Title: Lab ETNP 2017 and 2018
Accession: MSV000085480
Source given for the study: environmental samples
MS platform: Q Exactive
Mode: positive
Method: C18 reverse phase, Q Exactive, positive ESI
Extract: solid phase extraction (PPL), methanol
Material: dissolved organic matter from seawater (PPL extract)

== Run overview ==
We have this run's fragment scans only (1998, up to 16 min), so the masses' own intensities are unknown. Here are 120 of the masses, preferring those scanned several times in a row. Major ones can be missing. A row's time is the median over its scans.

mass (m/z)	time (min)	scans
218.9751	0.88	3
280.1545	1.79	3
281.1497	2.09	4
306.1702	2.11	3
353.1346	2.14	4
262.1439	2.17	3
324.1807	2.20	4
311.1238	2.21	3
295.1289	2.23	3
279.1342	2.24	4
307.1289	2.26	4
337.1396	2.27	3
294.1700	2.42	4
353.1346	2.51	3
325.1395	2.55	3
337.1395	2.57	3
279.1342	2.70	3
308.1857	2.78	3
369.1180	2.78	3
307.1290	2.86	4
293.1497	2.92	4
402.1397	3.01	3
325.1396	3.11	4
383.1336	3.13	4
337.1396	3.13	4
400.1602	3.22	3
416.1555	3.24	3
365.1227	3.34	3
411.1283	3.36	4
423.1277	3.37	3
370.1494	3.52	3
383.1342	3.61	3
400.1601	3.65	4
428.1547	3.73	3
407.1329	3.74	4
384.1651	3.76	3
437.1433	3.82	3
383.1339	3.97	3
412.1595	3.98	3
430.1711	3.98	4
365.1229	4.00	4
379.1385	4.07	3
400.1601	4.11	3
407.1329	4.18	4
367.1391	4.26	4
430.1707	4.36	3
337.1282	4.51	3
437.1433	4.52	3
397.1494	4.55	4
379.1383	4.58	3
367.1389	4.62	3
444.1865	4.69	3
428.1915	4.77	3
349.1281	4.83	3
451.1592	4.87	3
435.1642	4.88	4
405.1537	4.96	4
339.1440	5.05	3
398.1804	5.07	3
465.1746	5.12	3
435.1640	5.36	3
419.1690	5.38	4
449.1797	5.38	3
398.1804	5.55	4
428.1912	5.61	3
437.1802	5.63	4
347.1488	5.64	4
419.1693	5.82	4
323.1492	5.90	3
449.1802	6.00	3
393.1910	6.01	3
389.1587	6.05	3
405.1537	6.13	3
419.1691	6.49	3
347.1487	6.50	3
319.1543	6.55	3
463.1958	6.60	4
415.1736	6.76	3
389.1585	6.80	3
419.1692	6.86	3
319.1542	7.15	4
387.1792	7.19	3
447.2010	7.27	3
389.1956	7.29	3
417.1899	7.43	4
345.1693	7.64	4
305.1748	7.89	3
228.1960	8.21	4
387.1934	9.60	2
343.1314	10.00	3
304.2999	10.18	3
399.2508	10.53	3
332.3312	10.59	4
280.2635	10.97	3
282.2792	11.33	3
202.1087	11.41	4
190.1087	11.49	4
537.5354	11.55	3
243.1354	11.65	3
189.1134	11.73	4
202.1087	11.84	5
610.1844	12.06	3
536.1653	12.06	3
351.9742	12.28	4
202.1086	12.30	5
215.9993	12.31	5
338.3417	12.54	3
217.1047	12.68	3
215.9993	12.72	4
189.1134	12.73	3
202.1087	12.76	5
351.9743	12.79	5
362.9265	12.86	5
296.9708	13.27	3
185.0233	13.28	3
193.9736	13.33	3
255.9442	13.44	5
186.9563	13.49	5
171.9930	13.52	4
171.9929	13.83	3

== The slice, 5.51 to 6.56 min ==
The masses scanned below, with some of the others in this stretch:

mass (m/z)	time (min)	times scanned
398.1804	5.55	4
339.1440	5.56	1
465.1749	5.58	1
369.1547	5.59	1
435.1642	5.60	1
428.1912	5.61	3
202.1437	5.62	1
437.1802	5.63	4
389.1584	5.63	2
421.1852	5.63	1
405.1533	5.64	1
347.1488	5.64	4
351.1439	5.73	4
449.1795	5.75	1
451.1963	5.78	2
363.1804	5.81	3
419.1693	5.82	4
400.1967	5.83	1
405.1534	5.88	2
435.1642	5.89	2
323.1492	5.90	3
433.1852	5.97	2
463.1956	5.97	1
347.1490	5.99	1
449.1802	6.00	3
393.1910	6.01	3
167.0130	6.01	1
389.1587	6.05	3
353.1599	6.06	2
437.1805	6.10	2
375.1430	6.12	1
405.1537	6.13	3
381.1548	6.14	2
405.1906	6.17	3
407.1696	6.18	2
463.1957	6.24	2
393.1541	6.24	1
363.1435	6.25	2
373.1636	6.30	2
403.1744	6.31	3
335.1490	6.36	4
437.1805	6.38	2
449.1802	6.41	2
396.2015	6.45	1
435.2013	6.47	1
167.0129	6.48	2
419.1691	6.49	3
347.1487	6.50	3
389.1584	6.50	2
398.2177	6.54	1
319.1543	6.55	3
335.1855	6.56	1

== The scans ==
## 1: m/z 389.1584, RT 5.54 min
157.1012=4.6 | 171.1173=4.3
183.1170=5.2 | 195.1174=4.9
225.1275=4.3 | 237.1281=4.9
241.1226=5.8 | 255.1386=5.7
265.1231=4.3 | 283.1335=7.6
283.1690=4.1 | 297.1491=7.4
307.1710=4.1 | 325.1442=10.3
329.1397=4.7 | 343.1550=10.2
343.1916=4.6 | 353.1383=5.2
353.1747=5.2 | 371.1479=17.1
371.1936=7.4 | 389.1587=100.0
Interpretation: Best ion formula, uncertain: C21H25O7+. This ion alone may not settle the call.
Annotated peaks: m/z 157.1012 C12H13+; m/z 171.1173 C13H15+; m/z 183.1170 C14H15+; m/z 195.1174 C15H15+; m/z 225.1275 C16H17O+; m/z 237.1281 C17H17O+; m/z 241.1226 C16H17O2+; m/z 255.1386 C17H19O2+; m/z 265.1231 C18H17O2+; m/z 283.1335 C18H19O3+; m/z 283.1690 C19H23O2+; m/z 297.1491 C19H21O3+ (loss of C2H4O4); m/z 325.1442 C20H21O4+ (loss of CH2O2 + H2O); m/z 343.1550 C20H23O5+ (loss of CH2O2); m/z 353.1383 C21H21O5+ (loss of 2 H2O); m/z 389.1587 C21H25O7+ precursor

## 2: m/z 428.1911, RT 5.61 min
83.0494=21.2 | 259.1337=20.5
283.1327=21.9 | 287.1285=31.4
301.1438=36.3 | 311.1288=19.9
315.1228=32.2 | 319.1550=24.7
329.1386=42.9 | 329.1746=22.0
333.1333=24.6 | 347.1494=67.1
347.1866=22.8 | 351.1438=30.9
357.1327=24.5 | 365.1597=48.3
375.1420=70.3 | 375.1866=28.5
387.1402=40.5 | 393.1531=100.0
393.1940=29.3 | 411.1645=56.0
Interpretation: C20H30NO9+; most likely C20H26O9 as [M+NH4]+. No structure assigned.
Annotated peaks: m/z 83.0494 C5H7O+; m/z 259.1337 C16H19O3+; m/z 283.1327 C18H19O3+; m/z 287.1285 C17H19O4+; m/z 301.1438 C18H21O4+; m/z 311.1288 C19H19O4+; m/z 315.1228 C18H19O5+; m/z 319.1550 C18H23O5+; m/z 329.1386 C19H21O5+; m/z 333.1333 C18H21O6+; m/z 347.1494 C19H23O6+; m/z 351.1438 C18H23O7+ (loss of C2H7NO2); m/z 357.1327 C20H21O6+; m/z 365.1597 C19H25O7+ (loss of CH5NO2); m/z 411.1645 C20H27O9+ (loss of NH3)

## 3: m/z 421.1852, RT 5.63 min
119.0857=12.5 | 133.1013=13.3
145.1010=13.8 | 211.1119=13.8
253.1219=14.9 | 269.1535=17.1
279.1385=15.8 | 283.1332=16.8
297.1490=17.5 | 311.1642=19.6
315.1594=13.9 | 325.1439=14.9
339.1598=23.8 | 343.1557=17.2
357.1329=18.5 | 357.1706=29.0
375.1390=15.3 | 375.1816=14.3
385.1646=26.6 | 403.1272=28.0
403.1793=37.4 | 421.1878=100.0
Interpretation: Best ion formula, uncertain: C22H29O8+.
Annotated peaks: m/z 119.0857 C9H11+; m/z 133.1013 C10H13+; m/z 145.1010 C11H13+; m/z 211.1119 C15H15O+; m/z 253.1219 C17H17O2+; m/z 269.1535 C18H21O2+; m/z 279.1385 C19H19O2+; m/z 283.1332 C18H19O3+; m/z 297.1490 C19H21O3+; m/z 311.1642 C20H23O3+; m/z 315.1594 C19H23O4+; m/z 325.1439 C20H21O4+; m/z 339.1598 C21H23O4+; m/z 357.1329 C20H21O6+; m/z 357.1706 C21H25O5+ (loss of CH2O2 + H2O); m/z 375.1816 C21H27O6+ (loss of CH2O2); m/z 385.1646 C22H25O6+ (loss of 2 H2O); m/z 421.1878 C22H29O8+ precursor

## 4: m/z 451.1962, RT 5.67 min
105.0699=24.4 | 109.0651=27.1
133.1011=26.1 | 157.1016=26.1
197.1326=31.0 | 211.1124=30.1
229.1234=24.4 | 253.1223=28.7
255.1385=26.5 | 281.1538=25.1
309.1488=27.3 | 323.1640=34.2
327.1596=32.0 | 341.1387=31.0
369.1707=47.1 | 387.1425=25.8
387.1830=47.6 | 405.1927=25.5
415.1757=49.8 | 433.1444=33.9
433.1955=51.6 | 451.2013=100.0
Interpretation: Best ion formula, uncertain: C23H31O9+.
Annotated peaks: m/z 105.0699 C8H9+; m/z 109.0651 C7H9O+; m/z 133.1011 C10H13+; m/z 157.1016 C12H13+; m/z 197.1326 C15H17+; m/z 211.1124 C15H15O+; m/z 229.1234 C15H17O2+; m/z 253.1223 C17H17O2+; m/z 255.1385 C17H19O2+; m/z 281.1538 C19H21O2+; m/z 309.1488 C20H21O3+; m/z 323.1640 C21H23O3+; m/z 327.1596 C20H23O4+; m/z 341.1387 C20H21O5+; m/z 369.1707 C22H25O5+; m/z 415.1757 C23H27O7+ (loss of 2 H2O); m/z 451.2013 C23H31O9+ precursor

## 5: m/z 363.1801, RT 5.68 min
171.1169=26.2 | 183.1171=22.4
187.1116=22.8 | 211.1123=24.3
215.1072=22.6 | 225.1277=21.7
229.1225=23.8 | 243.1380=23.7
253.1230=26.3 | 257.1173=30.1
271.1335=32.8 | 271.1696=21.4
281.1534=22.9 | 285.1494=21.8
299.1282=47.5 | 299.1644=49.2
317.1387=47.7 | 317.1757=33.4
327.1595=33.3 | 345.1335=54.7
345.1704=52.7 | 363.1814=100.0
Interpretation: C20H27O6+; most likely C20H26O6 as [M+H]+. No structure assigned.
Annotated peaks: m/z 171.1169 C13H15+; m/z 183.1171 C14H15+; m/z 187.1116 C13H15O+; m/z 211.1123 C15H15O+; m/z 215.1072 C14H15O2+; m/z 225.1277 C16H17O+; m/z 229.1225 C15H17O2+; m/z 243.1380 C16H19O2+; m/z 253.1230 C17H17O2+; m/z 257.1173 C16H17O3+; m/z 271.1335 C17H19O3+ (loss of C3H8O3); m/z 271.1696 C18H23O2+ (loss of C2H4O4); m/z 281.1534 C19H21O2+; m/z 285.1494 C18H21O3+ (loss of C2H6O3); m/z 299.1282 C18H19O4+; m/z 299.1644 C19H23O3+ (loss of CH2O2 + H2O); m/z 317.1387 C18H21O5+ (loss of C2H6O); m/z 317.1757 C19H25O4+ (loss of CH2O2); m/z 327.1595 C20H23O4+ (loss of 2 H2O); m/z 345.1704 C20H25O5+ (loss of H2O); m/z 363.1814 C20H27O6+ precursor

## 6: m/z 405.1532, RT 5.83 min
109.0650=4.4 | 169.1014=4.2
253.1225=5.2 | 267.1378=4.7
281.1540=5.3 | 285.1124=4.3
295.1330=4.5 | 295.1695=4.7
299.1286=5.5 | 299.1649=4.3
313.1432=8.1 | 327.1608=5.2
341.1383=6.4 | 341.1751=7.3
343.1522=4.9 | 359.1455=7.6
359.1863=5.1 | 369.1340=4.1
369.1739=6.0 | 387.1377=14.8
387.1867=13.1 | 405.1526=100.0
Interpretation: Ion formula C21H25O8+; adduct and structure open. May be an in-source fragment.
Annotated peaks: m/z 109.0650 C7H9O+; m/z 169.1014 C13H13+; m/z 253.1225 C17H17O2+; m/z 267.1378 C18H19O2+; m/z 281.1540 C19H21O2+; m/z 285.1124 C17H17O4+; m/z 295.1330 C19H19O3+; m/z 299.1286 C18H19O4+; m/z 299.1649 C19H23O3+; m/z 313.1432 C19H21O4+ (loss of C2H4O4); m/z 341.1383 C20H21O5+ (loss of CH2O2 + H2O); m/z 369.1340 C21H21O6+ (loss of 2 H2O); m/z 405.1526 C21H25O8+ precursor

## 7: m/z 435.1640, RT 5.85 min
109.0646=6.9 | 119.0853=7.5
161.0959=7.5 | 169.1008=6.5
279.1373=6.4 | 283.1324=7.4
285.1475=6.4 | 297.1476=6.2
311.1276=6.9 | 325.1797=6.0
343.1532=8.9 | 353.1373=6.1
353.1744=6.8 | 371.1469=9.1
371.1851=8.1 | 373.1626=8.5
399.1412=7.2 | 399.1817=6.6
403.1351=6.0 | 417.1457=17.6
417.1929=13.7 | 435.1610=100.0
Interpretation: Likely metal adduct ion.

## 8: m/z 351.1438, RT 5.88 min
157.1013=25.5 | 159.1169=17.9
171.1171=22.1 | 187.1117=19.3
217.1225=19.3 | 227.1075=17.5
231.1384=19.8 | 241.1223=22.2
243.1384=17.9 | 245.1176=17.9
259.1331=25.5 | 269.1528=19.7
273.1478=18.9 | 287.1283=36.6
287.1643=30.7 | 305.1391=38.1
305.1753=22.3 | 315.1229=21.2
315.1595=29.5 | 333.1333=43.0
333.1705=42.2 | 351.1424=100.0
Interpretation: C18H23O7+; most likely C18H22O7 as [M+H]+. No structure assigned.
Annotated peaks: m/z 157.1013 C12H13+; m/z 159.1169 C12H15+; m/z 171.1171 C13H15+; m/z 187.1117 C13H15O+; m/z 217.1225 C14H17O2+; m/z 227.1075 C15H15O2+; m/z 231.1384 C15H19O2+; m/z 241.1223 C16H17O2+; m/z 243.1384 C16H19O2+; m/z 245.1176 C15H17O3+; m/z 259.1331 C16H19O3+ (loss of C2H4O4); m/z 273.1478 C17H21O3+ (loss of CH2O4); m/z 287.1283 C17H19O4+ (loss of CH2O2 + H2O); m/z 305.1391 C17H21O5+ (loss of CH2O2); m/z 315.1229 C18H19O5+ (loss of 2 H2O); m/z 333.1333 C18H21O6+ (loss of H2O); m/z 351.1424 C18H23O7+ precursor
Ranked candidates for C18H22O7 [M+H]+: CCc1oc(=O)cc2c1CC1OC(=O)C3(C)C(O)C(O)C(O)C2(C)C13: 7%; CC1C(=O)OC2CC34C5CC(C(C)(C)C)C3C(=O)OC4(C(=O)O5)C21O: 4%; other: 89%

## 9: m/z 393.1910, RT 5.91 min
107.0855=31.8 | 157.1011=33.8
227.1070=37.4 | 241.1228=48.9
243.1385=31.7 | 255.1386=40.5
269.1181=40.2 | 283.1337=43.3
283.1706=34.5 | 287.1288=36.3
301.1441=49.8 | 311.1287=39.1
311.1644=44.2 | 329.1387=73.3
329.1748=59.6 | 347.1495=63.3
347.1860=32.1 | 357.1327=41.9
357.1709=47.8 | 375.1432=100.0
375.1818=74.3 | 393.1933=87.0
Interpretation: C21H29O7+; most likely C21H28O7 as [M+H]+. No structure assigned.
Annotated peaks: m/z 107.0855 C8H11+; m/z 157.1011 C12H13+; m/z 227.1070 C15H15O2+; m/z 241.1228 C16H17O2+; m/z 243.1385 C16H19O2+; m/z 255.1386 C17H19O2+; m/z 283.1337 C18H19O3+; m/z 287.1288 C17H19O4+; m/z 301.1441 C18H21O4+ (loss of C3H8O3); m/z 311.1287 C19H19O4+; m/z 311.1644 C20H23O3+; m/z 329.1387 C19H21O5+; m/z 329.1748 C20H25O4+ (loss of CH2O2 + H2O); m/z 347.1495 C19H23O6+ (loss of C2H6O); m/z 347.1860 C20H27O5+ (loss of CH2O2); m/z 357.1709 C21H25O5+ (loss of 2 H2O); m/z 393.1933 C21H29O7+ precursor

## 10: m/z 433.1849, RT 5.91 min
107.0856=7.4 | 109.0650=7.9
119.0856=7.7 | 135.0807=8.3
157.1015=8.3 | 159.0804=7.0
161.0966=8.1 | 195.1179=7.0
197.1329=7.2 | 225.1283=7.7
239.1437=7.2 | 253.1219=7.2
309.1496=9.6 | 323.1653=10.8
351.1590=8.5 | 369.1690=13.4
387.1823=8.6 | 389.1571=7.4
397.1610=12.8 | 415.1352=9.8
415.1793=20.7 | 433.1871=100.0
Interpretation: C23H29O8+; most likely C23H28O8 as [M+H]+. No structure assigned. A better scan would help confirm this.
Annotated peaks: m/z 107.0856 C8H11+; m/z 109.0650 C7H9O+; m/z 119.0856 C9H11+; m/z 135.0807 C9H11O+; m/z 157.1015 C12H13+; m/z 159.0804 C11H11O+; m/z 161.0966 C11H13O+; m/z 195.1179 C15H15+; m/z 197.1329 C15H17+; m/z 225.1283 C16H17O+; m/z 239.1437 C17H19O+; m/z 253.1219 C17H17O2+; m/z 309.1496 C20H21O3+; m/z 323.1653 C21H23O3+; m/z 351.1590 C22H23O4+; m/z 369.1690 C22H25O5+ (loss of CH2O2 + H2O); m/z 433.1871 C23H29O8+ precursor

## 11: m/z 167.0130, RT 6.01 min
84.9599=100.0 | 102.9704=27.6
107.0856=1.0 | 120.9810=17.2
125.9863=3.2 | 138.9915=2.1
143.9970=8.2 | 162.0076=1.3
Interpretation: Likely inorganic or metal-containing ion.

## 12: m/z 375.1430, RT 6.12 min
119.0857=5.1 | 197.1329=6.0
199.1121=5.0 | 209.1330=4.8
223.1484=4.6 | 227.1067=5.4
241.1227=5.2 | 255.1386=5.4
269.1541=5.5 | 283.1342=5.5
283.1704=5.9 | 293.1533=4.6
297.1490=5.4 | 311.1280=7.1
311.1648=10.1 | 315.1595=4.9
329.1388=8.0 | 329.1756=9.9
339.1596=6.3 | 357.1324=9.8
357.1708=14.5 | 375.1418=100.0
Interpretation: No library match. No confident formula. Precursor loses H2O to 357.1324, CH2O2 to 329.1388, CH2O2 + H2O to 311.1280, C6H8O6 to 199.1121. Fragments with one fitting formula: 119.0857 C9H11+.

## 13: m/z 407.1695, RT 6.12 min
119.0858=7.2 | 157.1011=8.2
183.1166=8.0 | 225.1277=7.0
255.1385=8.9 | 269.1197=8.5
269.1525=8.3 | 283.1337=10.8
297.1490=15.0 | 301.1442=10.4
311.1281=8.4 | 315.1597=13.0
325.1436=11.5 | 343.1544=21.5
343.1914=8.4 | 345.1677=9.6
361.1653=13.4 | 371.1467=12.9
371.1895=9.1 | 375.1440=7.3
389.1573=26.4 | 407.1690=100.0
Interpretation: C21H27O8+; most likely C21H26O8 as [M+H]+. No structure assigned.
Annotated peaks: m/z 119.0858 C9H11+; m/z 157.1011 C12H13+; m/z 183.1166 C14H15+; m/z 225.1277 C16H17O+; m/z 255.1385 C17H19O2+; m/z 283.1337 C18H19O3+; m/z 297.1490 C19H21O3+; m/z 301.1442 C18H21O4+; m/z 311.1281 C19H19O4+; m/z 315.1597 C19H23O4+ (loss of C2H4O4); m/z 325.1436 C20H21O4+; m/z 343.1544 C20H23O5+ (loss of CH2O2 + H2O); m/z 361.1653 C20H25O6+ (loss of CH2O2); m/z 375.1440 C20H23O7+ (loss of CH4O); m/z 407.1690 C21H27O8+ precursor

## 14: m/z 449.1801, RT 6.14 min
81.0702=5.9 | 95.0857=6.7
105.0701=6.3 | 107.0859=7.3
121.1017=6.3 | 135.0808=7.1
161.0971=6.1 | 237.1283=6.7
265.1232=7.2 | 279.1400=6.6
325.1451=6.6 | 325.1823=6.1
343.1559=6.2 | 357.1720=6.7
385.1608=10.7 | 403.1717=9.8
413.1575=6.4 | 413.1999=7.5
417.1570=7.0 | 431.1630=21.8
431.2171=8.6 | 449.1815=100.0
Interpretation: Best ion formula, uncertain: C23H29O9+. A better scan would help confirm this.
Annotated peaks: m/z 81.0702 C6H9+; m/z 95.0857 C7H11+; m/z 105.0701 C8H9+; m/z 107.0859 C8H11+; m/z 121.1017 C9H13+; m/z 135.0808 C9H11O+; m/z 161.0971 C11H13O+; m/z 237.1283 C17H17O+; m/z 265.1232 C18H17O2+; m/z 449.1815 C23H29O9+ precursor

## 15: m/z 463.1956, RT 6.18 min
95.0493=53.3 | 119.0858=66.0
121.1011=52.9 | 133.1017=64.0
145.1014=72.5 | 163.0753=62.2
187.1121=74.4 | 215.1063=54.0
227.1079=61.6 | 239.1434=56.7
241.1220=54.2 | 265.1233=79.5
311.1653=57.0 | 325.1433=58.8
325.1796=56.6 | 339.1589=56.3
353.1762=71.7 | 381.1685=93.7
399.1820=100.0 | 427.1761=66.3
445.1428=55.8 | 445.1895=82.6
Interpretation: Best ion formula, uncertain: C24H31O9+.
Annotated peaks: m/z 95.0493 C6H7O+; m/z 119.0858 C9H11+; m/z 121.1011 C9H13+; m/z 133.1017 C10H13+; m/z 145.1014 C11H13+; m/z 163.0753 C10H11O2+; m/z 187.1121 C13H15O+; m/z 215.1063 C14H15O2+; m/z 239.1434 C17H19O+; m/z 241.1220 C16H17O2+; m/z 265.1233 C18H17O2+; m/z 311.1653 C20H23O3+; m/z 325.1433 C20H21O4+; m/z 325.1796 C21H25O3+; m/z 339.1589 C21H23O4+; m/z 427.1761 C24H27O7+ (loss of 2 H2O)

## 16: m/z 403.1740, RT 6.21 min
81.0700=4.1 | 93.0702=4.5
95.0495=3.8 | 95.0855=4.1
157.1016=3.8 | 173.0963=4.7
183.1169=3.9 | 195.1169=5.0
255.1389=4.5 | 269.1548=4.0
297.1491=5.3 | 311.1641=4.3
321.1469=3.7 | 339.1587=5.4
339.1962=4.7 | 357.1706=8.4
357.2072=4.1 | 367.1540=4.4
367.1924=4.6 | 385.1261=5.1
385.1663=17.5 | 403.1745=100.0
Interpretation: Best ion formula, uncertain: C22H27O7+. A better scan would help confirm this.
Annotated peaks: m/z 81.0700 C6H9+; m/z 93.0702 C7H9+; m/z 95.0495 C6H7O+; m/z 95.0855 C7H11+; m/z 157.1016 C12H13+; m/z 173.0963 C12H13O+; m/z 183.1169 C14H15+; m/z 195.1169 C15H15+; m/z 255.1389 C17H19O2+; m/z 269.1548 C18H21O2+; m/z 297.1491 C19H21O3+; m/z 311.1641 C20H23O3+ (loss of C2H4O4); m/z 339.1587 C21H23O4+ (loss of CH2O2 + H2O); m/z 357.1706 C21H25O5+ (loss of CH2O2); m/z 367.1540 C22H23O5+ (loss of 2 H2O); m/z 403.1745 C22H27O7+ precursor

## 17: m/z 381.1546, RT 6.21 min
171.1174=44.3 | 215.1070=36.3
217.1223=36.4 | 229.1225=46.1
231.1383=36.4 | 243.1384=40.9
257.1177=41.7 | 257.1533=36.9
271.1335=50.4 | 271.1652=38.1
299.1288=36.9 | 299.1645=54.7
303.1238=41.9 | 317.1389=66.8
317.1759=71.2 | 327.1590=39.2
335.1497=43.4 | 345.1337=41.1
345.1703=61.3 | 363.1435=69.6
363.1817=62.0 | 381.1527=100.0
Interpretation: C19H25O8+; most likely C19H24O8 as [M+H]+. No structure assigned.
Annotated peaks: m/z 171.1174 C13H15+; m/z 215.1070 C14H15O2+; m/z 217.1223 C14H17O2+; m/z 229.1225 C15H17O2+; m/z 231.1383 C15H19O2+; m/z 243.1384 C16H19O2+; m/z 257.1177 C16H17O3+; m/z 257.1533 C17H21O2+; m/z 271.1335 C17H19O3+; m/z 299.1288 C18H19O4+; m/z 303.1238 C17H19O5+ (loss of C2H6O3); m/z 317.1389 C18H21O5+ (loss of CH2O2 + H2O); m/z 335.1497 C18H23O6+ (loss of CH2O2); m/z 345.1337 C19H21O6+ (loss of 2 H2O); m/z 363.1435 C19H23O7+ (loss of H2O); m/z 381.1527 C19H25O8+ precursor

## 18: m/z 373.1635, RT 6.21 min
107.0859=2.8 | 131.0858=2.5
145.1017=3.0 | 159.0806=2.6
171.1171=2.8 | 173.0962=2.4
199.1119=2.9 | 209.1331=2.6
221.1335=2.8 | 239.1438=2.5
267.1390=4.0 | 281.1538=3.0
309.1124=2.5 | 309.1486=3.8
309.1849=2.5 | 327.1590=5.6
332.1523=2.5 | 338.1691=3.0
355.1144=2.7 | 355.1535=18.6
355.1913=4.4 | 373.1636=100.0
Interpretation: Best ion formula, uncertain: C19H26NaO6+. A better scan would help confirm this.
Annotated peaks: m/z 107.0859 C8H11+; m/z 131.0858 C10H11+; m/z 145.1017 C11H13+; m/z 159.0806 C11H11O+; m/z 171.1171 C13H15+; m/z 173.0962 C12H13O+; m/z 199.1119 C14H15O+; m/z 209.1331 C16H17+; m/z 221.1335 C17H17+; m/z 239.1438 C17H19O+; m/z 267.1390 C18H19O2+; m/z 281.1538 C19H21O2+; m/z 373.1636 C19H26NaO6+ precursor

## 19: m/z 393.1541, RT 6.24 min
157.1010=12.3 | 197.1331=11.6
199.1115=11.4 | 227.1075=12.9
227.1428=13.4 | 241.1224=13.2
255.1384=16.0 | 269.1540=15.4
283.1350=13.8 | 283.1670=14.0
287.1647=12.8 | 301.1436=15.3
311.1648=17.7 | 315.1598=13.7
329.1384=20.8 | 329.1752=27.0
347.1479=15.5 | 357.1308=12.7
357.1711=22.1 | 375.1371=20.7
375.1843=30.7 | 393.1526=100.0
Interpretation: C20H25O8+; most likely C20H24O8 as [M+H]+. No structure assigned.
Annotated peaks: m/z 157.1010 C12H13+; m/z 197.1331 C15H17+; m/z 199.1115 C14H15O+; m/z 227.1075 C15H15O2+; m/z 227.1428 C16H19O+; m/z 241.1224 C16H17O2+; m/z 255.1384 C17H19O2+; m/z 269.1540 C18H21O2+; m/z 287.1647 C18H23O3+; m/z 301.1436 C18H21O4+ (loss of C2H4O4); m/z 315.1598 C19H23O4+ (loss of CH2O4); m/z 329.1384 C19H21O5+ (loss of CH2O2 + H2O); m/z 393.1526 C20H25O8+ precursor

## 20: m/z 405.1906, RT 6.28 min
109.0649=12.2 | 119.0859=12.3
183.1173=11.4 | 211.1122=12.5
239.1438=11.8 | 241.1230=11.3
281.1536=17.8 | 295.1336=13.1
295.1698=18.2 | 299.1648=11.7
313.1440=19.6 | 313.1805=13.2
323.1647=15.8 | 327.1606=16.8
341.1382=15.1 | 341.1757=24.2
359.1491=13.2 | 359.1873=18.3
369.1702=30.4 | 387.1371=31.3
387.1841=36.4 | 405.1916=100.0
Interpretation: C22H29O7+; most likely C22H28O7 as [M+H]+. No structure assigned.
Annotated peaks: m/z 109.0649 C7H9O+; m/z 119.0859 C9H11+; m/z 183.1173 C14H15+; m/z 211.1122 C15H15O+; m/z 239.1438 C17H19O+; m/z 241.1230 C16H17O2+; m/z 281.1536 C19H21O2+; m/z 295.1336 C19H19O3+; m/z 295.1698 C20H23O2+; m/z 299.1648 C19H23O3+; m/z 313.1440 C19H21O4+ (loss of C3H8O3); m/z 313.1805 C20H25O3+ (loss of C2H4O4); m/z 323.1647 C21H23O3+; m/z 341.1382 C20H21O5+; m/z 341.1757 C21H25O4+ (loss of CH2O2 + H2O); m/z 359.1491 C20H23O6+ (loss of C2H6O); m/z 369.1702 C22H25O5+ (loss of 2 H2O); m/z 405.1916 C22H29O7+ precursor

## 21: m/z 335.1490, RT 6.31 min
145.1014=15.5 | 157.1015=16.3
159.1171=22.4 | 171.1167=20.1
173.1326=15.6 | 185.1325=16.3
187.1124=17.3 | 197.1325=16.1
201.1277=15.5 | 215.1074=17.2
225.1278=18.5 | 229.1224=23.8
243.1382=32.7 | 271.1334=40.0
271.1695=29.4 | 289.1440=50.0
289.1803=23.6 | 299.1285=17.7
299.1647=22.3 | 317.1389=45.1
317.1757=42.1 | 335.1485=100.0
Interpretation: C18H23O6+; most likely C18H22O6 as [M+H]+. No structure assigned.
Annotated peaks: m/z 145.1014 C11H13+; m/z 157.1015 C12H13+; m/z 159.1171 C12H15+; m/z 171.1167 C13H15+; m/z 173.1326 C13H17+; m/z 185.1325 C14H17+; m/z 187.1124 C13H15O+; m/z 197.1325 C15H17+; m/z 201.1277 C14H17O+; m/z 215.1074 C14H15O2+; m/z 225.1278 C16H17O+; m/z 229.1224 C15H17O2+; m/z 243.1382 C16H19O2+ (loss of C2H4O4); m/z 271.1334 C17H19O3+ (loss of CH2O2 + H2O); m/z 289.1440 C17H21O4+ (loss of CH2O2); m/z 299.1285 C18H19O4+ (loss of 2 H2O); m/z 317.1389 C18H21O5+ (loss of H2O); m/z 335.1485 C18H23O6+ precursor

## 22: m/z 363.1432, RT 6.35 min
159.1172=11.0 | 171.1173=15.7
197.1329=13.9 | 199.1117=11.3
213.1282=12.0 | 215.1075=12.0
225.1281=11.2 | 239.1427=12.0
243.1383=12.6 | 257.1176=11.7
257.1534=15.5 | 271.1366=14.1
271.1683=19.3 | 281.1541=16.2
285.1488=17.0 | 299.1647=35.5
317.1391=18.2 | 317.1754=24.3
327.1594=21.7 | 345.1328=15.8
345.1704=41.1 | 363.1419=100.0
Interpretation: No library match. No confident formula. Precursor loses H2O to 345.1328. Fragments with one fitting formula: 171.1173 C13H15+, 159.1172 C12H15+.

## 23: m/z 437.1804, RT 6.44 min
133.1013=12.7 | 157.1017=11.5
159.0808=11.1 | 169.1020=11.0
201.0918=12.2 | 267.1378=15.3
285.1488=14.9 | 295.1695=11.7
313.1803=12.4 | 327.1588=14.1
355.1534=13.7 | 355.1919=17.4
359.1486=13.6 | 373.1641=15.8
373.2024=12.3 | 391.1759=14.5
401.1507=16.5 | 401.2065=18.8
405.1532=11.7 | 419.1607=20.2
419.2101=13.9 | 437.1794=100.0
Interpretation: Best ion formula, uncertain: C22H29O9+.
Annotated peaks: m/z 133.1013 C10H13+; m/z 157.1017 C12H13+; m/z 159.0808 C11H11O+; m/z 169.1020 C13H13+; m/z 201.0918 C13H13O2+; m/z 267.1378 C18H19O2+; m/z 285.1488 C18H21O3+; m/z 295.1695 C20H23O2+; m/z 313.1803 C20H25O3+; m/z 327.1588 C20H23O4+; m/z 355.1534 C21H23O5+; m/z 359.1486 C20H23O6+ (loss of C2H6O3); m/z 373.1641 C21H25O6+ (loss of CH2O2 + H2O); m/z 391.1759 C21H27O7+ (loss of CH2O2); m/z 437.1794 C22H29O9+ precursor

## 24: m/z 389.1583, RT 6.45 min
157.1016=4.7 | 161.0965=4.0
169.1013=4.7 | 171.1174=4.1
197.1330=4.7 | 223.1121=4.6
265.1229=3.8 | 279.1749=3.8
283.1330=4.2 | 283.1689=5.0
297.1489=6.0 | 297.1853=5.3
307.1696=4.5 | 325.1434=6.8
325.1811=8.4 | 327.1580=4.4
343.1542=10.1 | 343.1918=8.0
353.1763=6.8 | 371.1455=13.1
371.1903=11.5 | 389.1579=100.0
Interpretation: Best ion formula, uncertain: C19H26NaO7+.

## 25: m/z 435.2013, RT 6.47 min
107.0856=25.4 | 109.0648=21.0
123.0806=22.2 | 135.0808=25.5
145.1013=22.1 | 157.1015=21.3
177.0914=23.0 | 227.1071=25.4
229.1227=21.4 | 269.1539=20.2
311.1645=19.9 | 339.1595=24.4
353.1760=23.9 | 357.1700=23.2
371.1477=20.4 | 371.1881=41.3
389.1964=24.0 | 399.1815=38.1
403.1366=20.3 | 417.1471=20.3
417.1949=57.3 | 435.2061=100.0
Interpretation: Ion formula C23H31O8+; adduct and structure open.
Annotated peaks: m/z 107.0856 C8H11+; m/z 109.0648 C7H9O+; m/z 123.0806 C8H11O+; m/z 135.0808 C9H11O+; m/z 145.1013 C11H13+; m/z 157.1015 C12H13+; m/z 177.0914 C11H13O2+; m/z 227.1071 C15H15O2+; m/z 229.1227 C15H17O2+; m/z 269.1539 C18H21O2+; m/z 311.1645 C20H23O3+; m/z 339.1595 C21H23O4+; m/z 353.1760 C22H25O4+; m/z 357.1700 C21H25O5+ (loss of C2H6O3); m/z 389.1964 C22H29O6+ (loss of CH2O2); m/z 399.1815 C23H27O6+ (loss of 2 H2O); m/z 435.2061 C23H31O8+ precursor

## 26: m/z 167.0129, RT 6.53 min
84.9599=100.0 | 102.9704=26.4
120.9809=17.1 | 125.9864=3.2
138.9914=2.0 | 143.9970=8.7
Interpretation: Likely inorganic or metal-containing ion.

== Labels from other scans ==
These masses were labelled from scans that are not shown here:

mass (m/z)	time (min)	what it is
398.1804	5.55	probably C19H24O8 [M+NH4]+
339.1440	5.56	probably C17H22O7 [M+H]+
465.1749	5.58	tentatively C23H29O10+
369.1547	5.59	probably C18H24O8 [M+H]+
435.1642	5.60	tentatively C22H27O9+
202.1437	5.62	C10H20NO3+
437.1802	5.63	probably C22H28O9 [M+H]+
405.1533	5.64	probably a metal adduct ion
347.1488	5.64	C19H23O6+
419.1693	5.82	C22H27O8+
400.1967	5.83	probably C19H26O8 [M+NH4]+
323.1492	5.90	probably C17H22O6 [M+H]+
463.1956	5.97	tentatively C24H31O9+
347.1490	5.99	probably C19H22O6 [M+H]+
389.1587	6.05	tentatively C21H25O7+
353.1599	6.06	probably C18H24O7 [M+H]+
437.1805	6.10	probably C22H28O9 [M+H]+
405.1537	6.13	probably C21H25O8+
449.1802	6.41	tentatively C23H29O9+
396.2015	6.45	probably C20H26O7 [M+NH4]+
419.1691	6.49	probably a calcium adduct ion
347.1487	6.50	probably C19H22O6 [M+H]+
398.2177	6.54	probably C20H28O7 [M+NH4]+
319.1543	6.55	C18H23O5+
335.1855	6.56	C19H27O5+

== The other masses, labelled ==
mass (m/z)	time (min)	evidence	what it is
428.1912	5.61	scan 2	probably C20H26O9 [M+NH4]+
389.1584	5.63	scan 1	tentatively C21H25O7+
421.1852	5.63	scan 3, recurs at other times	tentatively C22H29O8+ (perhaps background, or a peak's tail)
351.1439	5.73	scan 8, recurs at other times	probably C18H22O7 [M+H]+ (perhaps background, or a peak's tail)
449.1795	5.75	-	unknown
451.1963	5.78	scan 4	tentatively C23H31O9+
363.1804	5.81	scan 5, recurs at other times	probably C20H26O6 [M+H]+ (perhaps background, or a peak's tail)
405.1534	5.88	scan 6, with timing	probably C21H25O8+, though it may just be [M+Na]+ of the molecule that gives 400.1967 (C19H26O8)
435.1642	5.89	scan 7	probably a metal adduct ion
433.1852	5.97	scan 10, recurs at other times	probably C23H28O8 [M+H]+ (perhaps background, or a peak's tail)
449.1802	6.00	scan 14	tentatively C23H29O9+
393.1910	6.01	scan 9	probably C21H28O7 [M+H]+
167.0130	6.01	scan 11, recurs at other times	probably an inorganic or metal-containing ion (perhaps background, or a peak's tail)
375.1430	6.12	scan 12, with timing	probably [M+Na]+ of the molecule that gives 353.1599 (C18H24O7)
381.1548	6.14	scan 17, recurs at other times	probably C19H24O8 [M+H]+ (perhaps background, or a peak's tail)
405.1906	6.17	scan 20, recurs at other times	probably C22H28O7 [M+H]+ (perhaps background, or a peak's tail)
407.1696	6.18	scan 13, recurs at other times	probably C21H26O8 [M+H]+ (perhaps background, or a peak's tail)
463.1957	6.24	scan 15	tentatively C24H31O9+
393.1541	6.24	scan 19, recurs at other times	probably C20H24O8 [M+H]+ (perhaps background, or a peak's tail)
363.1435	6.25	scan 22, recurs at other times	unknown (perhaps background, or a peak's tail)
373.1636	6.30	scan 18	tentatively C19H26NaO6+
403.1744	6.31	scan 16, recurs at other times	tentatively C22H27O7+ (perhaps background, or a peak's tail)
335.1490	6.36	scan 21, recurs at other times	probably C18H22O6 [M+H]+ (perhaps background, or a peak's tail)
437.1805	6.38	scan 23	tentatively C22H29O9+
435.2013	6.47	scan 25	C23H31O8+
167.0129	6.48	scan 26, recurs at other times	probably an inorganic or metal-containing ion (perhaps background, or a peak's tail)
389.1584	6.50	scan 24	tentatively C19H26NaO7+

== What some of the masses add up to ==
- At 6.06 min, 2 masses probably come from one molecule, C18H24O7: 353.1599 [M+H]+ and 375.1430 [M+Na]+.